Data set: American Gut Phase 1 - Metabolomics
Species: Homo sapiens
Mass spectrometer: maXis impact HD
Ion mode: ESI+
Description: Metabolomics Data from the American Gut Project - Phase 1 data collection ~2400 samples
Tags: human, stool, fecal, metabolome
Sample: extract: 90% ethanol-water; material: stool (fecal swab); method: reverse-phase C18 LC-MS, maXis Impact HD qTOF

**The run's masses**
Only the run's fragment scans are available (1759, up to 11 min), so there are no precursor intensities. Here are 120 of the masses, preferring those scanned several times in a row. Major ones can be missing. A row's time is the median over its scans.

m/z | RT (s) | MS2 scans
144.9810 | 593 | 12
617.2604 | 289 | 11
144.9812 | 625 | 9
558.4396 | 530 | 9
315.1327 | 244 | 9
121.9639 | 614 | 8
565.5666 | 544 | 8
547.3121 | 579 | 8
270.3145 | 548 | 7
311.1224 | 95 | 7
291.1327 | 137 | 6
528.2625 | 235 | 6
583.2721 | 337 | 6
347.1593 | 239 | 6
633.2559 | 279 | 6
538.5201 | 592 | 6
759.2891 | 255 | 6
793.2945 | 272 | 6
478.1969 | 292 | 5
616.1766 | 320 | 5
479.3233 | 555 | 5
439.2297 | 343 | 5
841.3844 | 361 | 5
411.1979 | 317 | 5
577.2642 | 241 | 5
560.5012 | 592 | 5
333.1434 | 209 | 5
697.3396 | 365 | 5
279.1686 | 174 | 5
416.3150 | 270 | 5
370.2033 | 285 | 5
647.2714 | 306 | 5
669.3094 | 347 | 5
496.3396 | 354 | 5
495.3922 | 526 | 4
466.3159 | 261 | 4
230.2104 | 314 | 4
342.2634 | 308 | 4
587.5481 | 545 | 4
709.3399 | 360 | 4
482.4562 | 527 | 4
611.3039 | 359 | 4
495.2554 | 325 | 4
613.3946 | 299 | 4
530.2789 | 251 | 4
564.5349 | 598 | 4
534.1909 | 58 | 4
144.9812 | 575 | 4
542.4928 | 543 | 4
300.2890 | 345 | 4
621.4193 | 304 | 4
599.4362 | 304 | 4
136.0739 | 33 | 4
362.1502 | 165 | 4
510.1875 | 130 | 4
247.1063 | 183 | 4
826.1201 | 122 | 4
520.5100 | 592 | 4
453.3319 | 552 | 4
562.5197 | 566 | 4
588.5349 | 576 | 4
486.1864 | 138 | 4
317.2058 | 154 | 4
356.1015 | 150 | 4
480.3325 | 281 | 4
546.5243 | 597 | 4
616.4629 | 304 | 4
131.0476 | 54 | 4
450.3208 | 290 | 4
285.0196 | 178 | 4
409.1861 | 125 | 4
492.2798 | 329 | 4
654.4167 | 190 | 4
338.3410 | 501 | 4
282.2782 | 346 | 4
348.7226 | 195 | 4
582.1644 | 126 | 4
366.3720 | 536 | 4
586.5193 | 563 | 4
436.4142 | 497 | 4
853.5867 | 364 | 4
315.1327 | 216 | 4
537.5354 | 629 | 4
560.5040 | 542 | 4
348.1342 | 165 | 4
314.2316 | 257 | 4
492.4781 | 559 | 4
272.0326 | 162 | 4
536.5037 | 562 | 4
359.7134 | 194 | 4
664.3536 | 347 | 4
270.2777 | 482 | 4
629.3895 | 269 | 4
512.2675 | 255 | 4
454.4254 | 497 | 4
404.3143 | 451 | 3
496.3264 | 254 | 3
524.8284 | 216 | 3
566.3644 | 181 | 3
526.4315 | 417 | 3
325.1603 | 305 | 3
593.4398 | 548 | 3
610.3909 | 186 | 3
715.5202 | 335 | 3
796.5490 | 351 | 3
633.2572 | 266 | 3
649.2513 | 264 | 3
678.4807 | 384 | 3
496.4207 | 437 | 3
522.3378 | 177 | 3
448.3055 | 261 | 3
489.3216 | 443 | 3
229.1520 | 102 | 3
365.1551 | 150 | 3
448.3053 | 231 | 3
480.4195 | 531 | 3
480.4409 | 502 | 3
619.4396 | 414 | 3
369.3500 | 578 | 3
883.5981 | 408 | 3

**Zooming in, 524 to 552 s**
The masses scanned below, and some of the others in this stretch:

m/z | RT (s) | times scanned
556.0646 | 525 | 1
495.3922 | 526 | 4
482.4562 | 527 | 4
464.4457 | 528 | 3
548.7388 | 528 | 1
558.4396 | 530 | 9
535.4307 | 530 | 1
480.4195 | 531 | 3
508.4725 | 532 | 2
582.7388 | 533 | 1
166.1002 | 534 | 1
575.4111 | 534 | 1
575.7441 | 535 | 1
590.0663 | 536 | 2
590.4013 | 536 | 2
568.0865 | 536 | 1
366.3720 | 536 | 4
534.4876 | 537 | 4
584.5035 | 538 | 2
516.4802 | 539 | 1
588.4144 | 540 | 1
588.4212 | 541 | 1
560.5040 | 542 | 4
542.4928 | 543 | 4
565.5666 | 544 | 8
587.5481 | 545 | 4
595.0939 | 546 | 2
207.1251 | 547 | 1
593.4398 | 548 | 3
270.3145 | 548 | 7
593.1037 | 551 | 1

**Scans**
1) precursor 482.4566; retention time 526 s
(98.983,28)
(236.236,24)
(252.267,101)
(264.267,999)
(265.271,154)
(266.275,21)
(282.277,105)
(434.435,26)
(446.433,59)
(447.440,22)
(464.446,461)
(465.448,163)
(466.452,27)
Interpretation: Lipid: Cer 18:1;O2/12:0 (C30H59NO3, [M+H]+). Double-bond positions are not determined.
Peak formulas, by exact mass:
  252.267: C17H34N+
  264.267: C18H34N+
  282.277: C18H36NO+
  446.433: C30H56NO+ (2 H2O lost)
  464.446: C30H58NO2+ (H2O lost)

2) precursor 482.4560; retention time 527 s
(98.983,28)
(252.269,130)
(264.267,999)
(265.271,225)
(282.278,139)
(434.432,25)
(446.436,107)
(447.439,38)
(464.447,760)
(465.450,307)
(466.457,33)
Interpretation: Fragments are those of a ceramide. Mass fits Cer 18:1;O2/12:0, C30H59NO3, as [M+H]+. Double-bond positions are not determined.
Peak formulas, by exact mass:
  252.269: C17H34N+
  264.267: C18H34N+
  282.278: C18H36NO+
  446.436: C30H56NO+ (2 H2O lost)
  464.447: C30H58NO2+ (H2O lost)

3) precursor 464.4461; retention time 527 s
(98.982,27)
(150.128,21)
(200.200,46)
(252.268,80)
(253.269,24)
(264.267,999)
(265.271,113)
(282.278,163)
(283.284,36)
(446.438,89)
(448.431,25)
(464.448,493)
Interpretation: Elutes with scan 1, and the two masses fit one molecule, C30H59NO3, as [M+H]+ there and [M+H-H2O]+ here. The ion is then C30H58NO2+.
Peak formulas, by exact mass:
  200.200: C12H26NO+
  252.268: C17H34N+
  264.267: C18H34N+
  282.278: C18H36NO+ (C12H22O lost)
  464.448: precursor

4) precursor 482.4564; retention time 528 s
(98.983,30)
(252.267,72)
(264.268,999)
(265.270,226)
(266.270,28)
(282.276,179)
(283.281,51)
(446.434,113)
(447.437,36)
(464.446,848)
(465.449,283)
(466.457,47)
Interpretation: Level 3: Cer 18:1;O2/12:0 | C30H59NO3 | [M+H]+.
Peak formulas, by exact mass:
  252.267: C17H34N+
  264.268: C18H34N+
  282.276: C18H36NO+
  446.434: C30H56NO+ (2 H2O lost)
  464.446: C30H58NO2+ (H2O lost)

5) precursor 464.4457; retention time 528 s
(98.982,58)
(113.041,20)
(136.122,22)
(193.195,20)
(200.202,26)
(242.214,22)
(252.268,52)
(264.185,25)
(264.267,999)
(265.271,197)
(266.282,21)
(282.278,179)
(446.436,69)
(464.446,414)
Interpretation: Comes out with scan 1, and together they fit one molecule, C30H59NO3, as [M+H]+ there and [M+H-H2O]+ here. The ion is then C30H58NO2+.
Peak formulas, by exact mass:
  252.268: C17H34N+
  264.267: C18H34N+
  282.278: C18H36NO+ (C12H22O lost)
  446.436: C30H56NO+ (H2O lost)
  464.446: precursor

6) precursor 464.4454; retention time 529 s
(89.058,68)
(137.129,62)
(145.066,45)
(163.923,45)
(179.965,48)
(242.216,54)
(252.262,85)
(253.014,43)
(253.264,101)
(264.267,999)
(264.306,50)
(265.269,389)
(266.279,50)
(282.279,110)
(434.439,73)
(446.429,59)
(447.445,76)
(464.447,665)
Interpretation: Comes out with scan 1, and together they fit one molecule, C30H59NO3, as [M+H]+ there and [M+H-H2O]+ here. That would make the ion C30H58NO2+.
Peak formulas, by exact mass:
  264.267: C18H34N+
  282.279: C18H36NO+ (C12H22O lost)
  464.447: precursor

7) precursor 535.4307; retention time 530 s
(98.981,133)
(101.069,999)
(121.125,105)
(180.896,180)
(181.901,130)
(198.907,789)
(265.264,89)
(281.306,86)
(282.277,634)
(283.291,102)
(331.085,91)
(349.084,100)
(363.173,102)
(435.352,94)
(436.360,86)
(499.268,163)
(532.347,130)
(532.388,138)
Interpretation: Low-mass fragments fit 101.069 C4H9N2O+.

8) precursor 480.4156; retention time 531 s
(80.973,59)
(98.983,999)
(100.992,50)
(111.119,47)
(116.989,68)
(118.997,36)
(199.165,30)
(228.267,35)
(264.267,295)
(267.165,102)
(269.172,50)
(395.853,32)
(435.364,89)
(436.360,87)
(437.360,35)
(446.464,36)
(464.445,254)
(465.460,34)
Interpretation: Likely formula C26H55O4P ([M+NH4]+, ion C26H59NO4P+). (p = 0.78). Likely class: Organic phosphoric acids and derivatives.
Peak formulas, by exact mass:
  80.973: H2O3P+
  98.983: H4O4P+

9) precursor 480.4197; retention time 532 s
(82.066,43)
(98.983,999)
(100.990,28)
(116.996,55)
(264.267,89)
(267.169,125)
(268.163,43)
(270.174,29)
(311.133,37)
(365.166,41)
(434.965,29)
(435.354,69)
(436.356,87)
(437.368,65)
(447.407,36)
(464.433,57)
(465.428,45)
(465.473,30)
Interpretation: Likely formula C26H55O4P ([M+NH4]+, ion C26H59NO4P+). (p = 0.78). Likely class: Organic phosphoric acids and derivatives.
Peak formulas, by exact mass:
  98.983: H4O4P+
  267.169: C12H28O4P+
  435.354: C24H52O4P+ (C2H7N lost)
  436.356: C23H51NO4P+ (C3H8 lost)

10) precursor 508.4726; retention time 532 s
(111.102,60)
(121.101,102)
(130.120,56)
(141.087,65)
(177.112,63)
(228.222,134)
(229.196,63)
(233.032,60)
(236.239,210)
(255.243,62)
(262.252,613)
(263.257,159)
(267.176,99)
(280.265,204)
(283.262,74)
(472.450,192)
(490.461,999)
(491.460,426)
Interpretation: Likely formula C32H61NO3 ([M+H]+, ion C32H62NO3+). (p = 0.94).
Peak formulas, by exact mass:
  121.101: C9H13+
  229.196: C17H25+
  262.252: C18H32N+
  283.262: C18H35O2+
  472.450: C32H58NO+ (2 H2O lost)
  490.461: C32H60NO2+ (H2O lost)

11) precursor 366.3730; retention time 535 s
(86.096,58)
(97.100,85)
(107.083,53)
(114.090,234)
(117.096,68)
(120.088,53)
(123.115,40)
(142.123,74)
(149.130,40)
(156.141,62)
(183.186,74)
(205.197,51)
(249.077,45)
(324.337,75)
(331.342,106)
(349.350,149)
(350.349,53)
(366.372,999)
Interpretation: Probably FA 24:1 amide, C24H47NO, as [M+H]+.

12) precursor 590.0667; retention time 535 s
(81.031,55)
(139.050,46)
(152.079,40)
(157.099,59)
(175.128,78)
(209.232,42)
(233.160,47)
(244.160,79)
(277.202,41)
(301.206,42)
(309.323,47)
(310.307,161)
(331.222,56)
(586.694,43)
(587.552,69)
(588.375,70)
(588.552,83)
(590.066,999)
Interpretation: Likely inorganic or metal-containing ion. A better scan would help confirm this. (p = 0.74)

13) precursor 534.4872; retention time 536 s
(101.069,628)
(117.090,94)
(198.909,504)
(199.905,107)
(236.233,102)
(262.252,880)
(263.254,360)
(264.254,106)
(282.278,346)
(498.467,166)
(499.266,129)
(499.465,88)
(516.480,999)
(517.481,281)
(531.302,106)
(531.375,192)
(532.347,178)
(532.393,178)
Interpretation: Best ion formula, uncertain: C34H64NO3+.

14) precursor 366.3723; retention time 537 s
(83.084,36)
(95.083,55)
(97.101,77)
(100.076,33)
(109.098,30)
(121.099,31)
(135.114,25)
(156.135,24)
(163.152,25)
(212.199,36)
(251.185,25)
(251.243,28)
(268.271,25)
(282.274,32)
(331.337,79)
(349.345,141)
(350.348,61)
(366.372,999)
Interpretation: Probably FA 24:1 amide, C24H47NO, as [M+H]+.

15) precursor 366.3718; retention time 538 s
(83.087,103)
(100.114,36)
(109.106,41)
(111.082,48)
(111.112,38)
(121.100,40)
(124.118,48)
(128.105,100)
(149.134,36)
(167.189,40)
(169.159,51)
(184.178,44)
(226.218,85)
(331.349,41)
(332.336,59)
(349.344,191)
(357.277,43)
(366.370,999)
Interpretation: Probably FA 24:1 amide, C24H47NO, as [M+H]+.

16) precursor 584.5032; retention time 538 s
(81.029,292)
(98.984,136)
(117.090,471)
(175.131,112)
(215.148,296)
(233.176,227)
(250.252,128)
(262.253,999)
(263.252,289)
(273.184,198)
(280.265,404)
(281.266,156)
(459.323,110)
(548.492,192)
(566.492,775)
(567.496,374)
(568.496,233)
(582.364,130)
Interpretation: A weak lead: Cer 38:6;O2, C38H65NO3, [M+H]+. (p = 0.58).
Peak formulas, by exact mass:
  117.090: C6H13O2+
  175.131: C9H19O3+
  250.252: C17H32N+
  262.253: C18H32N+
  273.184: C18H25O2+
  280.265: C18H34NO+
  566.492: C38H64NO2+ (H2O lost)

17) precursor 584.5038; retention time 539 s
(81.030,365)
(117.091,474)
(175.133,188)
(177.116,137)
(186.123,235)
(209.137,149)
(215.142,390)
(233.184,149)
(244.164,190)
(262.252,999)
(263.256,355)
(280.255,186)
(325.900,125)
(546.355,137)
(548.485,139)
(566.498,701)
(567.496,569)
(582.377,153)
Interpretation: A weak lead: Cer 38:6;O2, C38H65NO3, [M+H]+. (p = 0.58).
Peak formulas, by exact mass:
  117.091: C6H13O2+
  175.133: C9H19O3+
  215.142: C15H19O+
  262.252: C18H32N+
  548.485: C38H62NO+ (2 H2O lost)

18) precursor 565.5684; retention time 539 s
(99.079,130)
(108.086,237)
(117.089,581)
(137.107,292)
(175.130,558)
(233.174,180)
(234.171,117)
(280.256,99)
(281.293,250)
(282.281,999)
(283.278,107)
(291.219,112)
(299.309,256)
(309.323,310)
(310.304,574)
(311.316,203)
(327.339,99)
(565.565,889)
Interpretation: Ion formula C36H73N2O2+; adduct and structure open.

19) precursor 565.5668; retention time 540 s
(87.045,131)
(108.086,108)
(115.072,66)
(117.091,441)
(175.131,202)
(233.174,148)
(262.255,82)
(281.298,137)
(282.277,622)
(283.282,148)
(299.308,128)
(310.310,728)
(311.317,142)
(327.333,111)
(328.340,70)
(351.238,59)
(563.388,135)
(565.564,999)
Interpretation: [M+H]+ of C36H72N2O2; probably N-[2-(hexadecanoylamino)ethyl]octadecanamide, CCCCCCCCCCCCCCCCCC(=O)NCCNC(=O)CCCCCCCCCCCCCCC or a near isomer. (p = 0.75). Likely class: Fatty Acyls.
Peak formulas, by exact mass:
  117.091: C6H13O2+
  282.277: C18H36NO+
  310.310: C20H40NO+
  327.333: C20H43N2O+
  565.564: precursor

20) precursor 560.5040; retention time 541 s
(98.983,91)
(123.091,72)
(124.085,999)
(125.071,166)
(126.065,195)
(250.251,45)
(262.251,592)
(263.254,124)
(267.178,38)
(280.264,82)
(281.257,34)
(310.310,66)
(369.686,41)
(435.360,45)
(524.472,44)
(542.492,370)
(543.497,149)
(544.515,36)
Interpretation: Best ion formula, uncertain: C36H66NO3+. Much of the strong signal is not assigned to this ion.

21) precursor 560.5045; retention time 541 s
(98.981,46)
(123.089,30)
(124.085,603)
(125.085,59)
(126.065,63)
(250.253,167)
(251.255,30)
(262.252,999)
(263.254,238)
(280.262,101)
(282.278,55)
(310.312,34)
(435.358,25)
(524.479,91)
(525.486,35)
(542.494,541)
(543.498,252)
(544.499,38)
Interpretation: Best ion formula, uncertain: C36H66NO3+. (p = 0.69).
Peak formulas, by exact mass:
  250.253: C17H32N+
  262.252: C18H32N+
  280.262: C18H34NO+
  282.278: C18H36NO+
  524.479: C36H62NO+ (2 H2O lost)
  542.494: C36H64NO2+ (H2O lost)

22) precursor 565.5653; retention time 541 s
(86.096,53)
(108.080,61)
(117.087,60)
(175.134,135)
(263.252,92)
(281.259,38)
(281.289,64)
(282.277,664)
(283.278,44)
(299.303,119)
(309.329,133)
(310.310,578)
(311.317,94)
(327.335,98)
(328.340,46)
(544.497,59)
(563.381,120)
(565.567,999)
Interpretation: Best ion formula, uncertain: C36H73N2O2+. (p = 0.58).
Ranked candidates for C36H72N2O2 [M+H]+:
  N-[2-(hexadecanoylamino)ethyl]octadecanamide, CCCCCCCCCCCCCCCCCC(=O)NCCNC(=O)CCCCCCCCCCCCCCC: 21%
  N-[4-(hexadecanoylamino)butyl]hexadecanamide, CCCCCCCCCCCCCCCC(=O)NCCCCNC(=O)CCCCCCCCCCCCCCC: 12%
  something else: 67%
Peak formulas, by exact mass:
  86.096: C5H12N+
  108.080: C7H10N+
  281.259: C17H33N2O+
  282.277: C18H36NO+
  299.303: C18H39N2O+
  310.310: C20H40NO+
  327.335: C20H43N2O+
  565.567: precursor

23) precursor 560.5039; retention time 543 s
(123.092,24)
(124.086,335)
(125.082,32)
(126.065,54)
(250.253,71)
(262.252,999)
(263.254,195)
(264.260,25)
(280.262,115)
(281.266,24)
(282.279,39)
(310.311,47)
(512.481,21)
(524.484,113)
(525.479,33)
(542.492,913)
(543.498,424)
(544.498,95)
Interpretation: Best ion formula, uncertain: C36H66NO3+. (p = 0.69).
Peak formulas, by exact mass:
  250.253: C17H32N+
  262.252: C18H32N+
  280.262: C18H34NO+
  310.311: C20H40NO+
  524.484: C36H62NO+ (2 H2O lost)
  542.492: C36H64NO2+ (H2O lost)

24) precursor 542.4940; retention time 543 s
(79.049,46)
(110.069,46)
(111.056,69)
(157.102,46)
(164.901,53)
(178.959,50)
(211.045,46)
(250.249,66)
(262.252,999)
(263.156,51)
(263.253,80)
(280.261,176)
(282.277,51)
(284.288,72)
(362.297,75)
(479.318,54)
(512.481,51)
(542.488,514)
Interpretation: Low-mass fragments fit 111.056 C5H7N2O+. Candidate ion formulas, none certain: C36H64NO2+, score 0.40.

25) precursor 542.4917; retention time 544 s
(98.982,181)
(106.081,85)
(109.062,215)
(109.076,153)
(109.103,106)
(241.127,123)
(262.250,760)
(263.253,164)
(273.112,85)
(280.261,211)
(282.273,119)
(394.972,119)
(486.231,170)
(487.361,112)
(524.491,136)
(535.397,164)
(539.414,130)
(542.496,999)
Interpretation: Best ion formula, uncertain: C36H64NO2+.

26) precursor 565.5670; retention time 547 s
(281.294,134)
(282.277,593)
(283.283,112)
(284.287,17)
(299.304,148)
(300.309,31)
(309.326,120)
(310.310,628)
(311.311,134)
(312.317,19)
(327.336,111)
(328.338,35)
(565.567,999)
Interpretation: [M+H]+ of C36H72N2O2; probably N-[2-(hexadecanoylamino)ethyl]octadecanamide, CCCCCCCCCCCCCCCCCC(=O)NCCNC(=O)CCCCCCCCCCCCCCC or a near isomer. (p = 0.73). Likely class: Fatty Acyls.
Peak formulas, by exact mass:
  281.294: C18H37N2+
  282.277: C18H36NO+
  299.304: C18H39N2O+
  309.326: C20H41N2+
  310.310: C20H40NO+
  327.336: C20H43N2O+
  565.567: precursor

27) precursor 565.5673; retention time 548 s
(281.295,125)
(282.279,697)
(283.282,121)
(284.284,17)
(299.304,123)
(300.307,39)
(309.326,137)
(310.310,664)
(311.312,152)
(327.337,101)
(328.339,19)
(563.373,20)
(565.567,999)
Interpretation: [M+H]+ of C36H72N2O2; probably N-[2-(hexadecanoylamino)ethyl]octadecanamide, CCCCCCCCCCCCCCCCCC(=O)NCCNC(=O)CCCCCCCCCCCCCCC or a near isomer. (p = 0.73). Likely class: Fatty Acyls.
Peak formulas, by exact mass:
  281.295: C18H37N2+
  282.279: C18H36NO+
  299.304: C18H39N2O+
  309.326: C20H41N2+
  310.310: C20H40NO+
  327.337: C20H43N2O+
  565.567: precursor

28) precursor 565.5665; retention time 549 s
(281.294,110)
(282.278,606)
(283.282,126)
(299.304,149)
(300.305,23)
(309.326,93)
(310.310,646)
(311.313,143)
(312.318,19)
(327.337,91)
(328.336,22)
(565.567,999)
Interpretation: [M+H]+ of C36H72N2O2; probably N-[2-(hexadecanoylamino)ethyl]octadecanamide, CCCCCCCCCCCCCCCCCC(=O)NCCNC(=O)CCCCCCCCCCCCCCC or a near isomer. (p = 0.73).
Peak formulas, by exact mass:
  281.294: C18H37N2+
  282.278: C18H36NO+
  299.304: C18H39N2O+
  309.326: C20H41N2+
  310.310: C20H40NO+
  327.337: C20H43N2O+
  565.567: precursor

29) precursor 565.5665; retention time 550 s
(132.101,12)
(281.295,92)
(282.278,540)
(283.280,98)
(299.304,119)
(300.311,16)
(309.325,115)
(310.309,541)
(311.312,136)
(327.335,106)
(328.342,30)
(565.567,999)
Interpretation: [M+H]+ of C36H72N2O2; probably N-[2-(hexadecanoylamino)ethyl]octadecanamide, CCCCCCCCCCCCCCCCCC(=O)NCCNC(=O)CCCCCCCCCCCCCCC or a near isomer. (p = 0.73).
Peak formulas, by exact mass:
  281.295: C18H37N2+
  282.278: C18H36NO+
  299.304: C18H39N2O+
  309.325: C20H41N2+
  310.309: C20H40NO+
  327.335: C20H43N2O+
  565.567: precursor

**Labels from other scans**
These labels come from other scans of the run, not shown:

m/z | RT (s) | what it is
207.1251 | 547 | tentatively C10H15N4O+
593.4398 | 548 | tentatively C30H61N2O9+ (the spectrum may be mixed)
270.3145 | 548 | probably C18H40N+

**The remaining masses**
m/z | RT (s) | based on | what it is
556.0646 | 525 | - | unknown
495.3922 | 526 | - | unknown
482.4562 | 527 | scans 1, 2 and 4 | Cer 18:1;O2/12:0, C30H59NO3 [M+H]+
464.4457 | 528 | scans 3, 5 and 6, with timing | probably [M+H-H2O]+ of the molecule that gives 482.4562 (Cer 18:1;O2/12:0)
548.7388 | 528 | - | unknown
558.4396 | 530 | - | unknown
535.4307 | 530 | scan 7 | unknown
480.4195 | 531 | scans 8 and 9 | probably C26H55O4P [M+NH4]+
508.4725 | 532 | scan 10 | probably C32H61NO3 [M+H]+
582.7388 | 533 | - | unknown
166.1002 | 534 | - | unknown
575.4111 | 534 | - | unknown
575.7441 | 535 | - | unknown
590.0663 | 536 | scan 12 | probably an inorganic or metal-containing ion
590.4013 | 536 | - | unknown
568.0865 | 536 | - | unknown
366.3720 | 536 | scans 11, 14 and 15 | likely FA 24:1 amide, C24H47NO [M+H]+, usually a lab contaminant
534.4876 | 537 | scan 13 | tentatively C34H64NO3+
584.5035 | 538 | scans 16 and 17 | tentatively Cer 38:6;O2, C38H65NO3 [M+H]+
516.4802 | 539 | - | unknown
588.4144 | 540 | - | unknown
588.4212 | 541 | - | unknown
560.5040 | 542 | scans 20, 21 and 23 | tentatively C36H66NO3+ (the spectrum may be mixed)
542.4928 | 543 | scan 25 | tentatively C36H64NO2+
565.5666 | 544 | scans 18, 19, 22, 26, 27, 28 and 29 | likely N-[2-(hexadecanoylamino)ethyl]octadecanamide or an isomer, C36H72N2O2 [M+H]+, usually a lab contaminant
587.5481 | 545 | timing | probably [M+Na]+ of the molecule that gives 565.5666 (likely N-[2-(hexadecanoylamino)ethyl]octadecanamide or an isomer), usually a lab contaminant
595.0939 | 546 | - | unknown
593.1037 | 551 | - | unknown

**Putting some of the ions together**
- At 527 s, 2 masses probably come from one molecule, Cer 18:1;O2/12:0 (C30H59NO3): 482.4562 [M+H]+ and 464.4457 [M+H-H2O]+.
- At 544 s, 2 masses probably come from one molecule, likely N-[2-(hexadecanoylamino)ethyl]octadecanamide or an isomer (C36H72N2O2), usually a lab contaminant: 565.5666 [M+H]+ and 587.5481 [M+Na]+.